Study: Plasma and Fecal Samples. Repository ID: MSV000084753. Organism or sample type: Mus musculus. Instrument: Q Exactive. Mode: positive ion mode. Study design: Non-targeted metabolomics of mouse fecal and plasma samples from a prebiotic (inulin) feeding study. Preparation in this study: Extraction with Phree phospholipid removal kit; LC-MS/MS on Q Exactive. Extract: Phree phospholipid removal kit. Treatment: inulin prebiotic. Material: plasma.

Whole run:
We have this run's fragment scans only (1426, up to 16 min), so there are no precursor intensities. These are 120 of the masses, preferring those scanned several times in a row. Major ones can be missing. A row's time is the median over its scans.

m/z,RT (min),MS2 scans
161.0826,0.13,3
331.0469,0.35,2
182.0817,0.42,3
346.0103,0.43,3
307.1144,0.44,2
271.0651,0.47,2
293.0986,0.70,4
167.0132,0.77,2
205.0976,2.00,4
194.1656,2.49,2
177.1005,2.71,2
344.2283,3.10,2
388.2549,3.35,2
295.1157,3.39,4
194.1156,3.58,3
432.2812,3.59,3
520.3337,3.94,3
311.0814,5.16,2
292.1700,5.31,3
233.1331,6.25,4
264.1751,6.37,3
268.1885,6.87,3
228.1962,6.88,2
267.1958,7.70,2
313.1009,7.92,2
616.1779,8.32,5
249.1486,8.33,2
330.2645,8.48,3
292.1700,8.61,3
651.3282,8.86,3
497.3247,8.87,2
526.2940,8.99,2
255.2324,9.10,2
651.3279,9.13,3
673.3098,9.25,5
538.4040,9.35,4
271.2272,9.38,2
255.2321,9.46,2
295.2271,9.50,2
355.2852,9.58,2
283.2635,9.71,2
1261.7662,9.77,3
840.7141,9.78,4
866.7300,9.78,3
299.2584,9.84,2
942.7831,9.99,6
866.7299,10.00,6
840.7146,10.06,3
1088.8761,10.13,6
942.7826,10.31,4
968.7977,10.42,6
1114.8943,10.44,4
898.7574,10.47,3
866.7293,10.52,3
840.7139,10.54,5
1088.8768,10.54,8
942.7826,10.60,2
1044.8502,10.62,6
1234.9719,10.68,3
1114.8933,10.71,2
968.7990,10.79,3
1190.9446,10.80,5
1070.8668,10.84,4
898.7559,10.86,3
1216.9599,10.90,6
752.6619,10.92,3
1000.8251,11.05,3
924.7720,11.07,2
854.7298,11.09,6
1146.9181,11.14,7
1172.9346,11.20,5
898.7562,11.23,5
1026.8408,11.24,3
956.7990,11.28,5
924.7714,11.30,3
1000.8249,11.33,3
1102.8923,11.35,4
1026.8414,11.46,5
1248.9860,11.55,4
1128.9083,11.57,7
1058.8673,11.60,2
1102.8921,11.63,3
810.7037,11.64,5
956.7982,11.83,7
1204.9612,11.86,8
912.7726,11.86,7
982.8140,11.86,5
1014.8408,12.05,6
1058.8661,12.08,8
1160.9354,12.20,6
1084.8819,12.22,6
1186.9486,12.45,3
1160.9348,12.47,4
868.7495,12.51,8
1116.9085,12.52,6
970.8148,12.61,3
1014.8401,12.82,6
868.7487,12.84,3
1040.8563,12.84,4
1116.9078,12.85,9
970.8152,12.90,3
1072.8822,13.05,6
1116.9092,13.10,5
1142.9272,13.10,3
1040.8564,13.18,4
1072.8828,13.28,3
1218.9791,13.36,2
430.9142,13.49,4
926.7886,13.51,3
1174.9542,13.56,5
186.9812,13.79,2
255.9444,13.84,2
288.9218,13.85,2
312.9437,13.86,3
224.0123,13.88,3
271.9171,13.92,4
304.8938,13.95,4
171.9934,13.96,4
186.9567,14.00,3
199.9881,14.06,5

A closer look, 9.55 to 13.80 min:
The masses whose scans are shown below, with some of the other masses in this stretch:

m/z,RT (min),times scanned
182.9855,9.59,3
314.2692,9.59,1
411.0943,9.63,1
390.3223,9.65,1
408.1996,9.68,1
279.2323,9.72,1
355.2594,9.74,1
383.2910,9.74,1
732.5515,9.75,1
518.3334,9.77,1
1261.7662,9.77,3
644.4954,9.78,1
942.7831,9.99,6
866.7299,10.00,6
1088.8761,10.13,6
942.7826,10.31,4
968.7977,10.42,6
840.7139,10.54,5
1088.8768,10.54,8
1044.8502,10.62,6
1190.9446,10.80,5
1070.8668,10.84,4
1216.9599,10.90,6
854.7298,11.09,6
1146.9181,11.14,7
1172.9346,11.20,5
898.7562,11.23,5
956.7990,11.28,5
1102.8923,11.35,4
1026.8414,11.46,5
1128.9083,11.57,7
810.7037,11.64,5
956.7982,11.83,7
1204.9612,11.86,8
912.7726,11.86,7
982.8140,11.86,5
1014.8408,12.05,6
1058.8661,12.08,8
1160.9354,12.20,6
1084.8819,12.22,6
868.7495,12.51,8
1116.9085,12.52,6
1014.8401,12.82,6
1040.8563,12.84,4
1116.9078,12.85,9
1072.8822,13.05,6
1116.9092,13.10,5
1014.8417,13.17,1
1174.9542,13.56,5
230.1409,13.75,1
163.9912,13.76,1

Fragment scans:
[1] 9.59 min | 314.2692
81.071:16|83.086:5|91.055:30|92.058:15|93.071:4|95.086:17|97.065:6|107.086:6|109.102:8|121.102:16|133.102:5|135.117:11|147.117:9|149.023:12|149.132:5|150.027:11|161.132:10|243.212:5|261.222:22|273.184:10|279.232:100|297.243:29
C18H36NO3+; most likely C18H32O3 as [M+NH4]+. No structure assigned.

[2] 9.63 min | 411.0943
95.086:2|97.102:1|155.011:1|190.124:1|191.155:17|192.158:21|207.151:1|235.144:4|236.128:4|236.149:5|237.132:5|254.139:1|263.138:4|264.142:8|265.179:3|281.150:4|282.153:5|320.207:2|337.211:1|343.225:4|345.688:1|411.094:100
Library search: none. No confident formula. Low-mass fragments fit 97.102 C7H13+, 95.086 C7H11+.

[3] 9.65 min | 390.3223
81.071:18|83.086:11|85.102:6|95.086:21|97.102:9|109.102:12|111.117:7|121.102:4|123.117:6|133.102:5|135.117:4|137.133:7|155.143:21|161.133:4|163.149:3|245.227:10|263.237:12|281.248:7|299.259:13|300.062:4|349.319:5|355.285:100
Assigned product ions: 355.285 C21H39O4+, 299.259 C18H35O3+, 263.237 C18H31O+, 155.143 C10H19O+, 95.086 C7H11+, 81.071 C6H9+. Probably MG 18:1;O, C21H40O5, as [M+NH4]+.

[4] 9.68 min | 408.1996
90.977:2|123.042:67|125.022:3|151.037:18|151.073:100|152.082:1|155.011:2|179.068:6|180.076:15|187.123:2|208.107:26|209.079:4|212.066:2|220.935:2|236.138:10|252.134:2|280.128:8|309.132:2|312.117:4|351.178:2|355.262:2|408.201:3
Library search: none. Candidate ion formulas, none certain: C19H31NNaO7+ 0.16.

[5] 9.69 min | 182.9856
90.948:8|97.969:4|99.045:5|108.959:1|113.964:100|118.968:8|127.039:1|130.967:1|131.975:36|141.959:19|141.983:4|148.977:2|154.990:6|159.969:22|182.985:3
Reads as inorganic or metal-containing ion.

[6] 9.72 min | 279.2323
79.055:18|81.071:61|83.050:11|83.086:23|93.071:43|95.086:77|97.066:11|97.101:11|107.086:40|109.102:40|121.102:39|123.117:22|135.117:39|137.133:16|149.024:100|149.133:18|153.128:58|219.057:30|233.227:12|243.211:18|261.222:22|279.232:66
Assigned ions: 153.128 C10H17O+, 95.086 C7H11+, 81.071 C6H9+. The ion is C18H31O2+. Class: Fatty Acyls.

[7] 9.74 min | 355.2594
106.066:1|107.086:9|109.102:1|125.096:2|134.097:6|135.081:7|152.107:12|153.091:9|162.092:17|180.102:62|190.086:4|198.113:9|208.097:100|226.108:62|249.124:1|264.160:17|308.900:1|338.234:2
Fragment formulas: 226.108 C11H16NO4+, 180.102 C10H14NO2+, 162.092 C10H12NO+, 152.107 C9H14NO+. C19H35N2O4+; most likely C19H31NO4 as [M+NH4]+. No structure assigned.

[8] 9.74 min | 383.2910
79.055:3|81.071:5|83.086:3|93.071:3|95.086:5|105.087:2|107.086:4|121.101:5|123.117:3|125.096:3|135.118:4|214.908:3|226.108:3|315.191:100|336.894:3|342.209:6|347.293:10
Best ion formula, uncertain: C21H39N2O4+. Another ion of the same compound would help confirm this. Some main peaks are unassigned, so the spectrum may be mixed.

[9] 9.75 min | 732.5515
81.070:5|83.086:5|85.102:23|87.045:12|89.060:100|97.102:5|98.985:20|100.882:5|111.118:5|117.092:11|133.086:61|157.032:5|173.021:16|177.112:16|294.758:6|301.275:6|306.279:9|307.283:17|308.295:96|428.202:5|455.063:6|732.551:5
Fragments: 308.295 C20H38NO+, 177.112 C8H17O4+, 133.086 C6H13O3+, 89.060 C4H9O2+, 87.045 C4H7O2+, 85.102 C6H13+. Best ion formula, uncertain: C36H78NO13+.

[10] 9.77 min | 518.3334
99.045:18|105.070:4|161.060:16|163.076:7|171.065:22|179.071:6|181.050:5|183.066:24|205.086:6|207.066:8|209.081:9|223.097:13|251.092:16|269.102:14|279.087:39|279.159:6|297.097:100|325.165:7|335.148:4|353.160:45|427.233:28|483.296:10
Best ion formula, uncertain: C26H48NO9+. This scan alone may not settle the call.

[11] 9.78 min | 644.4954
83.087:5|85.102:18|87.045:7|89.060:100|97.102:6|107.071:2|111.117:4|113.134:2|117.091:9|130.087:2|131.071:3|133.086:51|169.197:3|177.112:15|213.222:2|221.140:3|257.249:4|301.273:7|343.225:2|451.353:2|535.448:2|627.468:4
Peaks explained: 177.112 C8H17O4+, 133.086 C6H13O3+, 117.091 C6H13O2+, 89.060 C4H9O2+, 87.045 C4H7O2+, 85.102 C6H13+. [M+NH4]+ of C32H66O11; a weak lead is CCCCCCCCCCCCOCCOCCOCCOCCOCCOCCOCCOCCOCCOCCO or something close to it. Class: Organooxygen compounds.

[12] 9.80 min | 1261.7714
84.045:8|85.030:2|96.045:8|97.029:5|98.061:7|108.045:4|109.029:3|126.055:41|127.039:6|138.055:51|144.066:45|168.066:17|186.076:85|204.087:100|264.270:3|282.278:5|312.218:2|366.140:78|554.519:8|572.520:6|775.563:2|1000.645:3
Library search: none. No confident formula. Low-mass fragments fit 168.066 C8H10NO3+, 144.066 C6H10NO3+, 138.055 C7H8NO2+, 126.055 C6H8NO2+, 96.045 C5H6NO+.

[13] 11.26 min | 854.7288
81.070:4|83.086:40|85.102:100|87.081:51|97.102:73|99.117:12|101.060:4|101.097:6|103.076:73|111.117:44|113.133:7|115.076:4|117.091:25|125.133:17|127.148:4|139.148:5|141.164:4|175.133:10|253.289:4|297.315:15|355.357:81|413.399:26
Fragment formulas: 355.357 C23H47O2+, 111.117 C8H15+, 103.076 C5H11O2+, 97.102 C7H13+, 87.081 C5H11O+, 85.102 C6H13+. Best ion formula, uncertain: C47H100NO11+.

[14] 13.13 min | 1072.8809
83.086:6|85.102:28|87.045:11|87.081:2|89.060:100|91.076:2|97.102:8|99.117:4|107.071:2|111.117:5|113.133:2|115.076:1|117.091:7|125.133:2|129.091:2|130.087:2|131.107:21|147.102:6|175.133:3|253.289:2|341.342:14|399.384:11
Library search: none. No confident formula. Low-mass fragments fit 131.107 C7H15O2+, 97.102 C7H13+, 89.060 C4H9O2+, 87.045 C4H7O2+, 85.102 C6H13+.

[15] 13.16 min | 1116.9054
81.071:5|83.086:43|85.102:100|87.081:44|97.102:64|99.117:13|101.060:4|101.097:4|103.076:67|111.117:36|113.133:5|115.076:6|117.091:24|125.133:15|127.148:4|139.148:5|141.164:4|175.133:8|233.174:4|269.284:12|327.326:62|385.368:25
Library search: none. No confident formula. Low-mass fragments fit 103.076 C5H11O2+, 97.102 C7H13+, 87.081 C5H11O+, 85.102 C6H13+, 83.086 C6H11+.

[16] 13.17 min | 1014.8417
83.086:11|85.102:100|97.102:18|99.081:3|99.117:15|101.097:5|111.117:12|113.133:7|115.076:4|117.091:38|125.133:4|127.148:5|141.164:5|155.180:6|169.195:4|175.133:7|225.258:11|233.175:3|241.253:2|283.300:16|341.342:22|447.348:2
Fragments: 341.342 C22H45O2+, 117.091 C6H13O2+, 85.102 C6H13+. C55H116NO14+; most likely C55H112O14 as [M+NH4]+. No structure assigned.
Structure candidates for C55H112O14 [M+NH4]+, most likely first:
- CCCCCCCCCCCCCCCCOCC(C)OCC(C)OCC(C)OCC(C)OCC(C)OCC(C)OCC(C)OCC(C)OCC(C)OCC(C)OCC(C)OCC(C)OCC(C)O (in silico): 0.18
- not listed: 0.82

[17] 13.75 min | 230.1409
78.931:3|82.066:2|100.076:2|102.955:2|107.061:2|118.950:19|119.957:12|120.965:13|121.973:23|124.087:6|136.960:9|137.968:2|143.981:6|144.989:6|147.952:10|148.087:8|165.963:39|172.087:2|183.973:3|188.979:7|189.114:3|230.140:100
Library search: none. No confident formula. Low-mass fragments fit 148.087 C8H10N3+, 124.087 C6H10N3+, 100.076 C5H10NO+.

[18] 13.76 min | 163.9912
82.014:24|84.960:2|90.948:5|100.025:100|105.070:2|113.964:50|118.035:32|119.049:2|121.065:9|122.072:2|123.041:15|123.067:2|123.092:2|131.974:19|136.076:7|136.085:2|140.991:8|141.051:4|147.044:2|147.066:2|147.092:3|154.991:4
Likely iron adduct ion: FeC5H6N3+.

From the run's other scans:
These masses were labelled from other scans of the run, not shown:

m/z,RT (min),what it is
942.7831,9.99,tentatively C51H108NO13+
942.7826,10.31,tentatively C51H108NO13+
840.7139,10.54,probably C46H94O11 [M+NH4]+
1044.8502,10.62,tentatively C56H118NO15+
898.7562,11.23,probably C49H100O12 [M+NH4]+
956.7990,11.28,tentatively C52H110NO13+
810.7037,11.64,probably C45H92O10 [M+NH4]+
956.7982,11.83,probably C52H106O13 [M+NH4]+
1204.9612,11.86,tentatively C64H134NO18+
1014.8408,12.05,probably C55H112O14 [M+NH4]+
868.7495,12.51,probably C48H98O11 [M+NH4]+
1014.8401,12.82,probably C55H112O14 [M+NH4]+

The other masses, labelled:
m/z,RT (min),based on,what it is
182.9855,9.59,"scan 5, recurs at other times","probably an inorganic or metal-containing ion (perhaps background, or a peak's tail)"
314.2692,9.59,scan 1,probably C18H32O3 [M+NH4]+
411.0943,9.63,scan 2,unknown
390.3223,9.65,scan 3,"likely MG 18:1;O, C21H40O5 [M+NH4]+"
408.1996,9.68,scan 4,unknown
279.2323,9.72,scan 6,C18H31O2+
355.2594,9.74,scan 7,probably C19H31NO4 [M+NH4]+
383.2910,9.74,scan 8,tentatively C21H39N2O4+ (the spectrum may be mixed)
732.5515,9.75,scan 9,tentatively C36H78NO13+
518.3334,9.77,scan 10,tentatively C26H48NO9+
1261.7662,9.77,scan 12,unknown
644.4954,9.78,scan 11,"tentatively CCCCCCCCCCCCOCCOCCOCCOCCOCCOCCOCCOCCOCCOCCO or an isomer, C32H66O11 [M+NH4]+, usually a lab contaminant"
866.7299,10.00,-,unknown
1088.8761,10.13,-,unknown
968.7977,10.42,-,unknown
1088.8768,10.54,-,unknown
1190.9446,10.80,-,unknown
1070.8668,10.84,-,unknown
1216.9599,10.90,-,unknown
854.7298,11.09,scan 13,tentatively C47H100NO11+
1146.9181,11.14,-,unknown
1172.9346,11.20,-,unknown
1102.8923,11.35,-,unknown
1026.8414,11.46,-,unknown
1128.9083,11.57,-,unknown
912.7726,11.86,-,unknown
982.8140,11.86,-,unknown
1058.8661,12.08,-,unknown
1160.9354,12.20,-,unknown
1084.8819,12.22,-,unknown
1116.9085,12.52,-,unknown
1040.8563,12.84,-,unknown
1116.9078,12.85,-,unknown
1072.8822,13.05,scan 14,unknown
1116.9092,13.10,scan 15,unknown
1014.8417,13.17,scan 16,probably C55H112O14 [M+NH4]+
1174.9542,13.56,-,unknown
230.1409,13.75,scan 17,unknown
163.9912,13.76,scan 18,probably an iron adduct ion